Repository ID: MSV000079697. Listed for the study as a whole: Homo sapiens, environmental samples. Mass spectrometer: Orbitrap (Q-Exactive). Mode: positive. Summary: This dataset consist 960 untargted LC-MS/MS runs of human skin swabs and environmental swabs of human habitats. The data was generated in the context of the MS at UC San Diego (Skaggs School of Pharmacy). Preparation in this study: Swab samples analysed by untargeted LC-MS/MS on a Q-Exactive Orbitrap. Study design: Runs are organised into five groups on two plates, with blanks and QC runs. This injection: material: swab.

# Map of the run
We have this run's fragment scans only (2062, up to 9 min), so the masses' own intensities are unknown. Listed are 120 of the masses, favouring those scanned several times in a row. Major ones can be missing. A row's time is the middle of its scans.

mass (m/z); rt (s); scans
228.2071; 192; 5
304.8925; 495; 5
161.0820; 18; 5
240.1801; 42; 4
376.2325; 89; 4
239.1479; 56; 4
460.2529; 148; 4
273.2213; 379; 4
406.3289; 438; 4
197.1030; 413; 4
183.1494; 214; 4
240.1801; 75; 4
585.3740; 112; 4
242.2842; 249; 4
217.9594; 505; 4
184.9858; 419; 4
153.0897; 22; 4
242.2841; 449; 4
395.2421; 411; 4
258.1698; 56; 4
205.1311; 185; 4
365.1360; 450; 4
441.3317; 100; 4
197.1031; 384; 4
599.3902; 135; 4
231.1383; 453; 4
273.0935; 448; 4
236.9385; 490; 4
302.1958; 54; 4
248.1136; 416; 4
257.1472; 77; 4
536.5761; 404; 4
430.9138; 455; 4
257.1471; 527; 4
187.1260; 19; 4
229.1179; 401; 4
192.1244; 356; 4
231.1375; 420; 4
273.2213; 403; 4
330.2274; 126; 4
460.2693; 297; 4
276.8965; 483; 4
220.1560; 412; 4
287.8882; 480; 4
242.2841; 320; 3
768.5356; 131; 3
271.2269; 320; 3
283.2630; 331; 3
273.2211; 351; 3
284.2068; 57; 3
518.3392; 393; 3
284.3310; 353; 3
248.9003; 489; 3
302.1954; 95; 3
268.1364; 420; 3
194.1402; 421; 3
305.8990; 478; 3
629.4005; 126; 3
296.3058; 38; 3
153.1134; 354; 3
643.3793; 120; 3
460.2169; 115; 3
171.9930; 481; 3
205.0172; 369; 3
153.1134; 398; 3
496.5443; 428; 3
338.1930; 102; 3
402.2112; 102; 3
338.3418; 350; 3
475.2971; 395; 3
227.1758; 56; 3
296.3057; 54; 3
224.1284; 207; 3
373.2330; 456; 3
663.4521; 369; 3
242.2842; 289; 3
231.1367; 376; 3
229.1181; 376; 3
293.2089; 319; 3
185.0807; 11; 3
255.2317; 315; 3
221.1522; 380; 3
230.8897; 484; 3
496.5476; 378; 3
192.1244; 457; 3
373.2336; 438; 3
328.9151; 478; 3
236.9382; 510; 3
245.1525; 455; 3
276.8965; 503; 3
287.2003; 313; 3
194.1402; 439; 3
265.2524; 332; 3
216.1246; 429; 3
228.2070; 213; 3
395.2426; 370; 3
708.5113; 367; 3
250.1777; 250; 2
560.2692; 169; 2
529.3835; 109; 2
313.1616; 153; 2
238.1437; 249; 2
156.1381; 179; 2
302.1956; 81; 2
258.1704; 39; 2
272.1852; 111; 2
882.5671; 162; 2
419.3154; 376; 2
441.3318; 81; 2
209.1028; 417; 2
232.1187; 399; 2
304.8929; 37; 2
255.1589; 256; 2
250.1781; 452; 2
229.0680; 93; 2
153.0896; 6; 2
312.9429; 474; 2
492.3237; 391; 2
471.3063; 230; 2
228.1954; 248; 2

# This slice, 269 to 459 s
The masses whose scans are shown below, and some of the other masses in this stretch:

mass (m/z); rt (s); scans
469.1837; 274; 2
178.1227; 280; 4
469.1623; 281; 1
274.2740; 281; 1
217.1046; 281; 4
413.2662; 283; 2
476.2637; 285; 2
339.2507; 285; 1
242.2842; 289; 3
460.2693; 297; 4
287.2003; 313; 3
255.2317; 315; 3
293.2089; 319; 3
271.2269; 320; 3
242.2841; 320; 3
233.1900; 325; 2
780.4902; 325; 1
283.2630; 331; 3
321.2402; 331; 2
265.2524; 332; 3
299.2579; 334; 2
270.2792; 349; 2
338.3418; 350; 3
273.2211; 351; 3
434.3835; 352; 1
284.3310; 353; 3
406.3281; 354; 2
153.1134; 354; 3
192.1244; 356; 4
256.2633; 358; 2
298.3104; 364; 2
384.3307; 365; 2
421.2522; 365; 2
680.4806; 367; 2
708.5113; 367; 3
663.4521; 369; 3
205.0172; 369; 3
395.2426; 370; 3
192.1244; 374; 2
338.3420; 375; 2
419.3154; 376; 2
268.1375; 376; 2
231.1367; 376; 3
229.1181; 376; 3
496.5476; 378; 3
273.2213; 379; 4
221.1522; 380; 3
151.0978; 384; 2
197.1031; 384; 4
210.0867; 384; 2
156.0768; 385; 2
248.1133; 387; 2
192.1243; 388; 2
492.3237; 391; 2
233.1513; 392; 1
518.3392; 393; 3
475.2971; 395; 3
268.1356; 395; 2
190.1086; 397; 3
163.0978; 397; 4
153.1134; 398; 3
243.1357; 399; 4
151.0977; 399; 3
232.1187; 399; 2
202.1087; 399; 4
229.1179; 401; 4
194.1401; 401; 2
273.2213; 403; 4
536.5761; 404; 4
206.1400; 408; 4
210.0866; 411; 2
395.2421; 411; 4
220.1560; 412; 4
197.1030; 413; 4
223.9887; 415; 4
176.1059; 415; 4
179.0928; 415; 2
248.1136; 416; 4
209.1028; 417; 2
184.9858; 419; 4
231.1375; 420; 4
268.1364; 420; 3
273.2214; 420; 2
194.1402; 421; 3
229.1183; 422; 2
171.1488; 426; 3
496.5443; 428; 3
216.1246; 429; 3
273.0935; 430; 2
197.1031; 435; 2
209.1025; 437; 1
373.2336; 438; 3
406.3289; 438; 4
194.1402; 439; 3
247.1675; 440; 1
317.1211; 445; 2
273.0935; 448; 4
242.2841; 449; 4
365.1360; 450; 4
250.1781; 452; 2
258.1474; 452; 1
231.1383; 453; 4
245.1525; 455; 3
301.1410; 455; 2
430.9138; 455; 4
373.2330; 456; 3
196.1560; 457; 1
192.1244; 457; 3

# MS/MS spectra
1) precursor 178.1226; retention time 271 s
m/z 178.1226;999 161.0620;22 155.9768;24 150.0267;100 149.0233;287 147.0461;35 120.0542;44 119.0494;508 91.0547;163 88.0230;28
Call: The ion is C11H16NO+. This scan alone may not settle the call. Confidence 0.96.
Peaks:
  178.1226 = precursor
  119.0494 = C8H7O+
  91.0547 = C7H7+

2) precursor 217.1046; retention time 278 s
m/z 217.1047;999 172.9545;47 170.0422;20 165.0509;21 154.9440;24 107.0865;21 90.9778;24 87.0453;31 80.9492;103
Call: Likely inorganic or metal-containing ion. This scan alone may not settle the call. Confidence 0.78.

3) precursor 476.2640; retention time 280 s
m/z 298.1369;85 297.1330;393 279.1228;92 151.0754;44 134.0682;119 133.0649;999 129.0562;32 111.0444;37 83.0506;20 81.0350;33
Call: Ion formula probably C26H38NO7+. Confidence 0.52.
Peaks:
  297.1330 = C15H21O6+
  279.1228 = C15H19O5+
  151.0754 = C9H11O2+
  133.0649 = C9H9O+

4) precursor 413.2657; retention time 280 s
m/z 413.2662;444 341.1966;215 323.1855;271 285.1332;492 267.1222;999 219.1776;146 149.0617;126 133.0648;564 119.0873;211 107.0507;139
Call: The ion is C24H38NaO4+. This scan alone may not settle the call. Much of the strong signal is not assigned to this ion.

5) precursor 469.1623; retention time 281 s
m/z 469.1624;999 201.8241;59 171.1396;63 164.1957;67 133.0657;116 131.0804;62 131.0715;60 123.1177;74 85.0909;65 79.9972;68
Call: Ion formula probably C24H30KO7+. This ion alone may not settle the call.

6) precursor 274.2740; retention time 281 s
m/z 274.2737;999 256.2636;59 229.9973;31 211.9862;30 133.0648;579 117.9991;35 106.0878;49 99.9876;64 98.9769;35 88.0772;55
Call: The ion is C16H36NO2+.

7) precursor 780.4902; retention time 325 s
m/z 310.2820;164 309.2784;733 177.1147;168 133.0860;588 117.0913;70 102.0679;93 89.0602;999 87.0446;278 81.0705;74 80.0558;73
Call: Fragments with one fitting formula: 117.0913 C6H13O2+, 89.0602 C4H9O2+, 87.0446 C4H7O2+, 81.0705 C6H9+.

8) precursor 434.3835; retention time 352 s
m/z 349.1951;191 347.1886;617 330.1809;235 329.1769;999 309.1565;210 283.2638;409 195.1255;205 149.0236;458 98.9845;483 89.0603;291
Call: The ion is C24H52NO5+. This scan alone may not settle the call. Much of the strong signal is not assigned to this ion.

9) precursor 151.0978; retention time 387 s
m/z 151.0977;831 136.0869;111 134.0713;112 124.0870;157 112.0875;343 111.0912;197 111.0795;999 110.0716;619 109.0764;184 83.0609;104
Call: The ion is C7H11N4+. Confidence 0.99.
Peaks:
  151.0977 = precursor
  134.0713 = C7H8N3+
  124.0870 = C6H10N3+
  112.0875 = C5H10N3+
  111.0912 = C6H11N2+
  110.0716 = C5H8N3+
  109.0764 = C6H9N2+
  83.0609 = C4H7N2+

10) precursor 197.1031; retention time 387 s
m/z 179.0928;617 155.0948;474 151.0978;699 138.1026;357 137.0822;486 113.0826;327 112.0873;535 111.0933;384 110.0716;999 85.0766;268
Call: Ion C8H13N4O2+, likely [M+H]+ of C8H12N4O2; structure open. Confidence 0.84.
Ranked candidates for C8H12N4O2 [M+H]+:
  2-acetamido-3-(1H-imidazol-5-yl)propanamide, CC(=O)NC(Cc1cnc[nH]1)C(N)=O: 9%
  N-acetyl-2-amino-3-(1H-imidazol-5-yl)propanamide, CC(=O)NC(=O)C(N)Cc1cnc[nH]1: 6%
  CC(=N)NC(Cc1cnc[nH]1)C(=O)O (in silico): 3%
  not listed: 82%
Peaks:
  179.0928 = C8H11N4O+
  151.0978 = C7H11N4+
  138.1026 = C7H12N3+
  137.0822 = C6H9N4+
  113.0826 = C4H9N4+
  112.0873 = C5H10N3+
  110.0716 = C5H8N3+
  85.0766 = C4H9N2+

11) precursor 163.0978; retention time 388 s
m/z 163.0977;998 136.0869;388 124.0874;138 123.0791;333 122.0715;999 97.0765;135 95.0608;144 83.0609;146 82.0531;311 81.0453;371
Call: The ion is C8H11N4+. Confidence 1.00.
Peaks:
  163.0977 = precursor
  136.0869 = C7H10N3+
  124.0874 = C6H10N3+
  123.0791 = C6H9N3+•
  122.0715 = C6H8N3+
  97.0765 = C5H9N2+
  95.0608 = C5H7N2+
  83.0609 = C4H7N2+
  81.0453 = C4H5N2+

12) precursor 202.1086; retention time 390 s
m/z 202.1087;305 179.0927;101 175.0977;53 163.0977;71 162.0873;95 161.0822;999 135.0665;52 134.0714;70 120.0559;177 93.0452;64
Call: The ion is C10H12N5+. Confidence 0.99.
Peaks:
  202.1087 = precursor
  175.0977 = C9H11N4+
  163.0977 = C8H11N4+
  161.0822 = C8H9N4+
  135.0665 = C6H7N4+
  134.0714 = C7H8N3+
  120.0559 = C6H6N3+
  93.0452 = C5H5N2+

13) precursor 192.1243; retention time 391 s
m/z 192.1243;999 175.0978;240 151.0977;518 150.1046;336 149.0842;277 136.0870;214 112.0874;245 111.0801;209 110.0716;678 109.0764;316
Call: The ion is C9H14N5+. Confidence 0.96.
Peaks:
  192.1243 = precursor
  175.0978 = C9H11N4+
  151.0977 = C7H11N4+
  136.0870 = C7H10N3+
  112.0874 = C5H10N3+
  110.0716 = C5H8N3+
  109.0764 = C6H9N2+

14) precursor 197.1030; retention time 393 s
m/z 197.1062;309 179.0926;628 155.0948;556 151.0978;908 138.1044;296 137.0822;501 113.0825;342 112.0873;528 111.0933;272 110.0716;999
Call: Ion C8H13N4O2+, likely [M+H]+ of C8H12N4O2; structure open. Confidence 0.84.
Ranked candidates for C8H12N4O2 [M+H]+:
  2-acetamido-3-(1H-imidazol-5-yl)propanamide, CC(=O)NC(Cc1cnc[nH]1)C(N)=O: 9%
  N-acetyl-2-amino-3-(1H-imidazol-5-yl)propanamide, CC(=O)NC(=O)C(N)Cc1cnc[nH]1: 6%
  CC(=N)NC(Cc1cnc[nH]1)C(=O)O (in silico): 3%
  not listed: 82%
Peaks:
  197.1062 = precursor
  179.0926 = C8H11N4O+
  151.0978 = C7H11N4+
  137.0822 = C6H9N4+
  113.0825 = C4H9N4+
  112.0873 = C5H10N3+
  110.0716 = C5H8N3+

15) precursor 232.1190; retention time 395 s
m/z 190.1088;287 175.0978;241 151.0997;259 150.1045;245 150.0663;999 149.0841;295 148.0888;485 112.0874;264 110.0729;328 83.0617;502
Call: The ion is C11H14N5O+. This ion alone may not settle the call. Confidence 0.91.
Peaks:
  190.1088 = C9H12N5+
  175.0978 = C9H11N4+
  151.0997 = C9H13NO+•
  150.0663 = C7H8N3O+
  149.0841 = C9H11NO+•
  112.0874 = C5H10N3+

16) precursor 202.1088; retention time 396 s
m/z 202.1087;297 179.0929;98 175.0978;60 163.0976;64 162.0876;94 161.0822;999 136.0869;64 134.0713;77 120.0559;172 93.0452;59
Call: The ion is C10H12N5+. Confidence 0.99.
Peaks:
  202.1087 = precursor
  175.0978 = C9H11N4+
  163.0976 = C8H11N4+
  161.0822 = C8H9N4+
  136.0869 = C7H10N3+
  134.0713 = C7H8N3+
  120.0559 = C6H6N3+
  93.0452 = C5H5N2+

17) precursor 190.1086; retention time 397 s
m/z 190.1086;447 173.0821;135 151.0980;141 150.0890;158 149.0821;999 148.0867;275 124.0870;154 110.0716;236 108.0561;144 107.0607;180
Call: The ion is C9H12N5+. Confidence 0.97.
Peaks:
  190.1086 = precursor
  173.0821 = C9H9N4+
  151.0980 = C7H11N4+
  149.0821 = C7H9N4+
  148.0867 = C8H10N3+
  124.0870 = C6H10N3+
  110.0716 = C5H8N3+
  108.0561 = C5H6N3+
  107.0607 = C6H7N2+

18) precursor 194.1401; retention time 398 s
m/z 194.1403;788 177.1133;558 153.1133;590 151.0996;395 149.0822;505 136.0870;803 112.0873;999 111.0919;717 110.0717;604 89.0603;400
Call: The ion is C9H16N5+. Confidence 0.99.
Peaks:
  194.1403 = precursor
  153.1133 = C7H13N4+
  149.0822 = C7H9N4+
  136.0870 = C7H10N3+
  112.0873 = C5H10N3+
  111.0919 = C6H11N2+
  110.0717 = C5H8N3+

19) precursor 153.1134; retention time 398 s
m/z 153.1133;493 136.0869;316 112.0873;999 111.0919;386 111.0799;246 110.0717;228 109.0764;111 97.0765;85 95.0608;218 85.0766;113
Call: The ion is C7H13N4+. Confidence 1.00.
Peaks:
  153.1133 = precursor
  136.0869 = C7H10N3+
  112.0873 = C5H10N3+
  111.0919 = C6H11N2+
  110.0717 = C5H8N3+
  109.0764 = C6H9N2+
  97.0765 = C5H9N2+
  95.0608 = C5H7N2+
  85.0766 = C4H9N2+

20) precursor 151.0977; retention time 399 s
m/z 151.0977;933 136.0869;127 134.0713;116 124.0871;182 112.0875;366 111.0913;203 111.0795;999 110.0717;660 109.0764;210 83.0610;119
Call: The ion is C7H11N4+. Confidence 0.99.
Peaks:
  151.0977 = precursor
  134.0713 = C7H8N3+
  124.0871 = C6H10N3+
  112.0875 = C5H10N3+
  111.0913 = C6H11N2+
  110.0717 = C5H8N3+
  109.0764 = C6H9N2+
  83.0610 = C4H7N2+

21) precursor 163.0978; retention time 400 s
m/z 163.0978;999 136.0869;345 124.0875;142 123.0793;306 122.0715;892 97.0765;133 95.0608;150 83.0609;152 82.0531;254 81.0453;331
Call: The ion is C8H11N4+. Confidence 1.00.
Peaks:
  163.0978 = precursor
  136.0869 = C7H10N3+
  124.0875 = C6H10N3+
  123.0793 = C6H9N3+•
  122.0715 = C6H8N3+
  97.0765 = C5H9N2+
  95.0608 = C5H7N2+
  83.0609 = C4H7N2+
  81.0453 = C4H5N2+

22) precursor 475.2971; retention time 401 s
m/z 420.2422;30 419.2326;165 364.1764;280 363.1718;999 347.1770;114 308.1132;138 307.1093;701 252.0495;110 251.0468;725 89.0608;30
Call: Ion C28H44O4P+, likely [M+H]+ of C28H43O4P; structure open. Confidence 0.90.
Peaks:
  363.1718 = C20H28O4P+
  347.1770 = C20H28O3P+
  307.1093 = C16H20O4P+
  251.0468 = C12H12O4P+

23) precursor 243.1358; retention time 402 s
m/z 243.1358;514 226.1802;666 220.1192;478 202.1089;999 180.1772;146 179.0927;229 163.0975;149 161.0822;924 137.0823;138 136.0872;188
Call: The ion is C12H15N6+. This ion alone may not settle the call. Confidence 0.97.
Peaks:
  243.1358 = precursor
  202.1089 = C10H12N5+
  163.0975 = C8H11N4+
  161.0822 = C8H9N4+
  137.0823 = C6H9N4+
  136.0872 = C7H10N3+

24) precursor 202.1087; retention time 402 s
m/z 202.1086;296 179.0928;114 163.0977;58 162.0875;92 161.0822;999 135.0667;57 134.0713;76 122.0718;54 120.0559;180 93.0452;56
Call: The ion is C10H12N5+. Confidence 0.99.
Peaks:
  202.1086 = precursor
  163.0977 = C8H11N4+
  161.0822 = C8H9N4+
  135.0667 = C6H7N4+
  134.0713 = C7H8N3+
  122.0718 = C6H8N3+
  120.0559 = C6H6N3+
  93.0452 = C5H5N2+

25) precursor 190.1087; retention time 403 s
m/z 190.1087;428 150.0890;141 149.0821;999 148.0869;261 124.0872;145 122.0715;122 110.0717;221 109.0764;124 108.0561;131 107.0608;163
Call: The ion is C9H12N5+. Confidence 0.97.
Peaks:
  190.1087 = precursor
  149.0821 = C7H9N4+
  148.0869 = C8H10N3+
  124.0872 = C6H10N3+
  122.0715 = C6H8N3+
  110.0717 = C5H8N3+
  109.0764 = C6H9N2+
  108.0561 = C5H6N3+
  107.0608 = C6H7N2+

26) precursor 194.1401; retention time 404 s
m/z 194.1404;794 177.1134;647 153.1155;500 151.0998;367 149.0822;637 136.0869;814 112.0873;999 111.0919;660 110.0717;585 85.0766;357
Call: The ion is C9H16N5+. Confidence 0.99.
Peaks:
  194.1404 = precursor
  149.0822 = C7H9N4+
  136.0869 = C7H10N3+
  112.0873 = C5H10N3+
  111.0919 = C6H11N2+
  110.0717 = C5H8N3+
  85.0766 = C4H9N2+

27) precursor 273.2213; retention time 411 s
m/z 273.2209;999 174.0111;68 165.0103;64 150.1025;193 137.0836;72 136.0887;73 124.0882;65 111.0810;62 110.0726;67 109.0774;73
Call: Ion formula probably C19H29O+. This scan alone may not settle the call.

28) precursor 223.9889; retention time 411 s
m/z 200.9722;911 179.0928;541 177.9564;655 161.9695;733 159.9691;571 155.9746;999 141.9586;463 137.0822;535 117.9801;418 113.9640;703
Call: Likely inorganic or metal-containing ion. Confidence 0.80.

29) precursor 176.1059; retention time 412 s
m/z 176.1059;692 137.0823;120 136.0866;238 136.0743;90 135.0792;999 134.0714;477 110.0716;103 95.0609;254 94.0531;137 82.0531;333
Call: Fragments with one fitting formula: 134.0714 C7H8N3+, 110.0716 C5H8N3+.

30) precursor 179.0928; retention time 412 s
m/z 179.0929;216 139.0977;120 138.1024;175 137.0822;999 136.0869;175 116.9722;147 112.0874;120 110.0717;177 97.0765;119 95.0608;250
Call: Ion C8H11N4O+, likely [M+H]+ of C8H10N4O; structure open. Confidence 0.83.
Peaks:
  179.0929 = precursor
  137.0822 = C6H9N4+
  136.0869 = C7H10N3+
  112.0874 = C5H10N3+
  110.0717 = C5H8N3+
  97.0765 = C5H9N2+
  95.0608 = C5H7N2+

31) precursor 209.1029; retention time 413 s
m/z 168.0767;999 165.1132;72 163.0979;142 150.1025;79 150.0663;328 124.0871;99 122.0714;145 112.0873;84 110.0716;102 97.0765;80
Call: Ion formula probably C9H13N4O2+. Confidence 0.88.
Peaks:
  168.0767 = C7H10N3O2+
  165.1132 = C8H13N4+
  163.0979 = C8H11N4+
  150.1025 = C8H12N3+
  150.0663 = C7H8N3O+
  124.0871 = C6H10N3+
  122.0714 = C6H8N3+
  112.0873 = C5H10N3+
  110.0716 = C5H8N3+
  97.0765 = C5H9N2+

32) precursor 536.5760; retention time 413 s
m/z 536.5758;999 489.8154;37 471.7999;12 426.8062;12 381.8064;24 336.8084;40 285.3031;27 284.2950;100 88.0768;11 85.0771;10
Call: Tentatively N-octadecyloctadecanamide, CCCCCCCCCCCCCCCCCCNC(=O)CCCCCCCCCCCCCCCCC or a related isomer (C36H73NO, [M+H]+). Confidence 0.51.
Ranked candidates for C36H73NO [M+H]+:
  N-octadecyloctadecanamide, CCCCCCCCCCCCCCCCCCNC(=O)CCCCCCCCCCCCCCCCC: 35%
  CCCCCCCCCCCCCCCCCCNC(=O)CCCCCCCCCCCCCCC(C)C (in silico): 3%
  not listed: 62%
Peaks:
  536.5758 = precursor
  284.2950 = C18H38NO+
  88.0768 = C4H10NO+

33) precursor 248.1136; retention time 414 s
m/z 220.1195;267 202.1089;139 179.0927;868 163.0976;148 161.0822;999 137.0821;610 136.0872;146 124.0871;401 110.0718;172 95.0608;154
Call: Tentative formulas, best first: C11H14N5O2+, score 0.47. Neutral losses: CO to 220.1195, CH2O2 to 202.1089. Fragments with one fitting formula: 136.0872 C7H10N3+, 124.0871 C6H10N3+, 110.0718 C5H8N3+, 95.0608 C5H7N2+.

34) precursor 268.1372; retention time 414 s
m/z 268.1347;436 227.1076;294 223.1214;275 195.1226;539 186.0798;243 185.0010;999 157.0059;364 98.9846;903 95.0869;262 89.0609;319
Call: Not annotated.

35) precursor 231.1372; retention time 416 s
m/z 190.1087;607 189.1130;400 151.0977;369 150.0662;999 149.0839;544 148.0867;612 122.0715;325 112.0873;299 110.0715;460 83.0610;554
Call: Fragments with one fitting formula: 122.0715 C6H8N3+, 112.0873 C5H10N3+, 110.0715 C5H8N3+, 83.0610 C4H7N2+.

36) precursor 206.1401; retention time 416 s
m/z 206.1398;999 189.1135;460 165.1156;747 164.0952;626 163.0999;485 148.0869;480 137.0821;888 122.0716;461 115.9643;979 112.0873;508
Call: Ion formula probably C10H16N5+.

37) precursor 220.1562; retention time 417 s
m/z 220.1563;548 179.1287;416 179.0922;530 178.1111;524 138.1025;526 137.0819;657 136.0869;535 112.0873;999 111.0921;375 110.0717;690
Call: Ion formula probably C11H18N5+. Confidence 0.52.
Peaks:
  220.1563 = precursor
  179.1287 = C9H15N4+
  138.1025 = C7H12N3+
  137.0819 = C6H9N4+
  136.0869 = C7H10N3+
  112.0873 = C5H10N3+
  111.0921 = C6H11N2+
  110.0717 = C5H8N3+

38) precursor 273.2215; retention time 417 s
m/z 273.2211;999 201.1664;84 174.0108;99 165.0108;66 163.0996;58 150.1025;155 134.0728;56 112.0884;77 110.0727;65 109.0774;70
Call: Ion formula probably C19H29O+. This scan alone may not settle the call.

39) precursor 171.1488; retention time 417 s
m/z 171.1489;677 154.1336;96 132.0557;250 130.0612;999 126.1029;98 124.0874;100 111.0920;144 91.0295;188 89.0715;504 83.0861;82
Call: Ion formula probably C9H19N2O+. This scan alone may not settle the call.

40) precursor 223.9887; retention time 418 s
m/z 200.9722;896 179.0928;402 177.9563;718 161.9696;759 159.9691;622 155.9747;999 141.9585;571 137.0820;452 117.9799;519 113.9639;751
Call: Likely inorganic or metal-containing ion. Confidence 0.80.

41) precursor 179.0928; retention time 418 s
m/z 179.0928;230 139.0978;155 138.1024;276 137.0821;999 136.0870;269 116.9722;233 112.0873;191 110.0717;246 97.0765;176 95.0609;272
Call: Ion C8H11N4O+, likely [M+H]+ of C8H10N4O; structure open. Confidence 0.83.
Peaks:
  179.0928 = precursor
  137.0821 = C6H9N4+
  136.0870 = C7H10N3+
  112.0873 = C5H10N3+
  110.0717 = C5H8N3+
  97.0765 = C5H9N2+
  95.0609 = C5H7N2+

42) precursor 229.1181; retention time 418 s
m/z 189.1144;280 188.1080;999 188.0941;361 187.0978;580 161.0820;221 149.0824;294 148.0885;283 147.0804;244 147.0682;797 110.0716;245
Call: Fragments with one fitting formula: 149.0824 C7H9N4+, 110.0716 C5H8N3+.

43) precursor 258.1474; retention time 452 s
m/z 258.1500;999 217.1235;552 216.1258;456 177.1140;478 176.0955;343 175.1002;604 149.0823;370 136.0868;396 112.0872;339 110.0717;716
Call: Fragments with one fitting formula: 136.0868 C7H10N3+, 112.0872 C5H10N3+, 110.0717 C5H8N3+.

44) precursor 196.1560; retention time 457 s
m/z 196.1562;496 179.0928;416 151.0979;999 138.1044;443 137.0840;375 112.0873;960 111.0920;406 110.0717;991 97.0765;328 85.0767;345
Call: Ion formula probably C9H18N5+. Confidence 0.88.
Peaks:
  196.1562 = precursor
  151.0979 = C7H11N4+
  112.0873 = C5H10N3+
  111.0920 = C6H11N2+
  110.0717 = C5H8N3+
  97.0765 = C5H9N2+
  85.0767 = C4H9N2+

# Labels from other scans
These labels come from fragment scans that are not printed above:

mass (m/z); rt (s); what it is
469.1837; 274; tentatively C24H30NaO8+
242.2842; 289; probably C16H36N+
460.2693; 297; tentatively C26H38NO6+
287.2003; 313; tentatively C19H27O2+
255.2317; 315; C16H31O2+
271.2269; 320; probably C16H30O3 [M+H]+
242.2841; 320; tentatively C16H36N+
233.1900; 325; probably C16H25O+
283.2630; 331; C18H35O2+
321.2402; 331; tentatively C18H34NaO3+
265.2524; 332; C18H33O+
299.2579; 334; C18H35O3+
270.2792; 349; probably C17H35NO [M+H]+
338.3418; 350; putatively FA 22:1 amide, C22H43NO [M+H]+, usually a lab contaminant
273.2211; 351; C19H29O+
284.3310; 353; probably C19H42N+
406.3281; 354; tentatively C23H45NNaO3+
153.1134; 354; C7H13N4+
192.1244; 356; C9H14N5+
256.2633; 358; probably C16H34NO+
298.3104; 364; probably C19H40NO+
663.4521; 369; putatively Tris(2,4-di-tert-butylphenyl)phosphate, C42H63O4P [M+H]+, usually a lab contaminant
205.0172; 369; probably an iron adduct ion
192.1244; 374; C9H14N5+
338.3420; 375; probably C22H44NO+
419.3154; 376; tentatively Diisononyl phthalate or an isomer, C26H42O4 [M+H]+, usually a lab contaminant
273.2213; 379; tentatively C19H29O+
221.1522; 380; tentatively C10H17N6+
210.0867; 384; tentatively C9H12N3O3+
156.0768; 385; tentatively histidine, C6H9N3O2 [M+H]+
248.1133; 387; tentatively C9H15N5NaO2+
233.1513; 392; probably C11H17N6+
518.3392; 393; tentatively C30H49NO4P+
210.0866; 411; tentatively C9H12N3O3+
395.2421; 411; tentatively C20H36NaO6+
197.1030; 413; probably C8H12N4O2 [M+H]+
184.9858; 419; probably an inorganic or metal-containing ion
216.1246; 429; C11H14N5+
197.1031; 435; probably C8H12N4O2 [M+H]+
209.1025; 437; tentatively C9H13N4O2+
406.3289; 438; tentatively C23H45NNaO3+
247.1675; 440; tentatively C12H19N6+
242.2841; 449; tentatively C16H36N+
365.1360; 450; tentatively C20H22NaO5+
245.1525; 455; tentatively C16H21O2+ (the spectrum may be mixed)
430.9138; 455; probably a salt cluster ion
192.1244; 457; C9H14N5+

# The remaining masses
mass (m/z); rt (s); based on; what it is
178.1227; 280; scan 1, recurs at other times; probably C11H16NO+ (perhaps background, or a peak's tail)
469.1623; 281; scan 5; tentatively C24H30KO7+
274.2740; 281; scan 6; probably C16H36NO2+
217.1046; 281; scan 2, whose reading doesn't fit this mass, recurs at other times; unknown (perhaps background, or a peak's tail)
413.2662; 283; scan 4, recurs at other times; probably C24H38NaO4+ (the spectrum may be mixed) (perhaps background, or a peak's tail)
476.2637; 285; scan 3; tentatively C26H38NO7+
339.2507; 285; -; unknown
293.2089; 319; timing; probably [M+Na]+ of the molecule that gives 271.2269 (C16H30O3)
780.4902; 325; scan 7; unknown
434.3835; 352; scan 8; probably C24H52NO5+ (the spectrum may be mixed)
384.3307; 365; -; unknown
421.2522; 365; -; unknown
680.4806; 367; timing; probably [M+NH4]+ of the molecule that gives 663.4521 (putatively Tris(2,4-di-tert-butylphenyl)phosphate), usually a lab contaminant
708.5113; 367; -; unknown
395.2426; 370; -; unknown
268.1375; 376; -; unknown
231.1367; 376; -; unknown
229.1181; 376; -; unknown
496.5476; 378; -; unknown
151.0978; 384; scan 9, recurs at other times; C7H11N4+ (perhaps background, or a peak's tail)
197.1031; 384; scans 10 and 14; probably C8H12N4O2 [M+H]+
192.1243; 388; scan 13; C9H14N5+
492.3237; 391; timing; probably [M+NH4]+ of the molecule that gives 475.2971 (C28H43O4P)
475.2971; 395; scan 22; probably C28H43O4P [M+H]+
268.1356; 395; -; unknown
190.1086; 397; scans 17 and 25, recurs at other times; C9H12N5+ (perhaps background, or a peak's tail)
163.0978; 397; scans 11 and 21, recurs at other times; C8H11N4+ (perhaps background, or a peak's tail)
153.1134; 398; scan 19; C7H13N4+
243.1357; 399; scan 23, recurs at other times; probably C12H15N6+ (perhaps background, or a peak's tail)
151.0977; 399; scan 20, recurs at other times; C7H11N4+ (perhaps background, or a peak's tail)
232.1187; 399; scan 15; probably C11H14N5O+
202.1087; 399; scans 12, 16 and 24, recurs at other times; C10H12N5+ (perhaps background, or a peak's tail)
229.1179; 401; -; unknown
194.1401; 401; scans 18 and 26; C9H16N5+
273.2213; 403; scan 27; tentatively C19H29O+
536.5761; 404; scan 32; tentatively N-octadecyloctadecanamide or an isomer, C36H73NO [M+H]+, usually a lab contaminant
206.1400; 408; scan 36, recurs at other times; tentatively C10H16N5+ (perhaps background, or a peak's tail)
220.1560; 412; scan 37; tentatively C11H18N5+
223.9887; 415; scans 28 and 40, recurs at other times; probably an inorganic or metal-containing ion (perhaps background, or a peak's tail)
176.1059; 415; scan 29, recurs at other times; unknown (perhaps background, or a peak's tail)
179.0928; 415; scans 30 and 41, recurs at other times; probably C8H10N4O [M+H]+ (perhaps background, or a peak's tail)
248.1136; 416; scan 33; unknown
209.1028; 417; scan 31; tentatively C9H13N4O2+
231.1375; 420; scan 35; unknown
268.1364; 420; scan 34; unknown
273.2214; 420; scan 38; tentatively C19H29O+
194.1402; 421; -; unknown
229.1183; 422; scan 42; unknown
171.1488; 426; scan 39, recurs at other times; tentatively C9H19N2O+ (perhaps background, or a peak's tail)
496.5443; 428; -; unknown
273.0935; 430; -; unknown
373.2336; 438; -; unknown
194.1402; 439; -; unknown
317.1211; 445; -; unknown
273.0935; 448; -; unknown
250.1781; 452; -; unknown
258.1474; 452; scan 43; unknown
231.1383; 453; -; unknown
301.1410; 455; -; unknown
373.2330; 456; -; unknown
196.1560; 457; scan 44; tentatively C9H18N5+

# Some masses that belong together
- At 320 s, 2 masses probably come from one molecule, C16H30O3: 271.2269 [M+H]+ and 293.2089 [M+Na]+.
- At 369 s, 2 masses probably come from one molecule, putatively Tris(2,4-di-tert-butylphenyl)phosphate (C42H63O4P), usually a lab contaminant: 663.4521 [M+H]+ and 680.4806 [M+NH4]+.
- At 395 s, 2 masses probably come from one molecule, C28H43O4P: 475.2971 [M+H]+ and 492.3237 [M+NH4]+.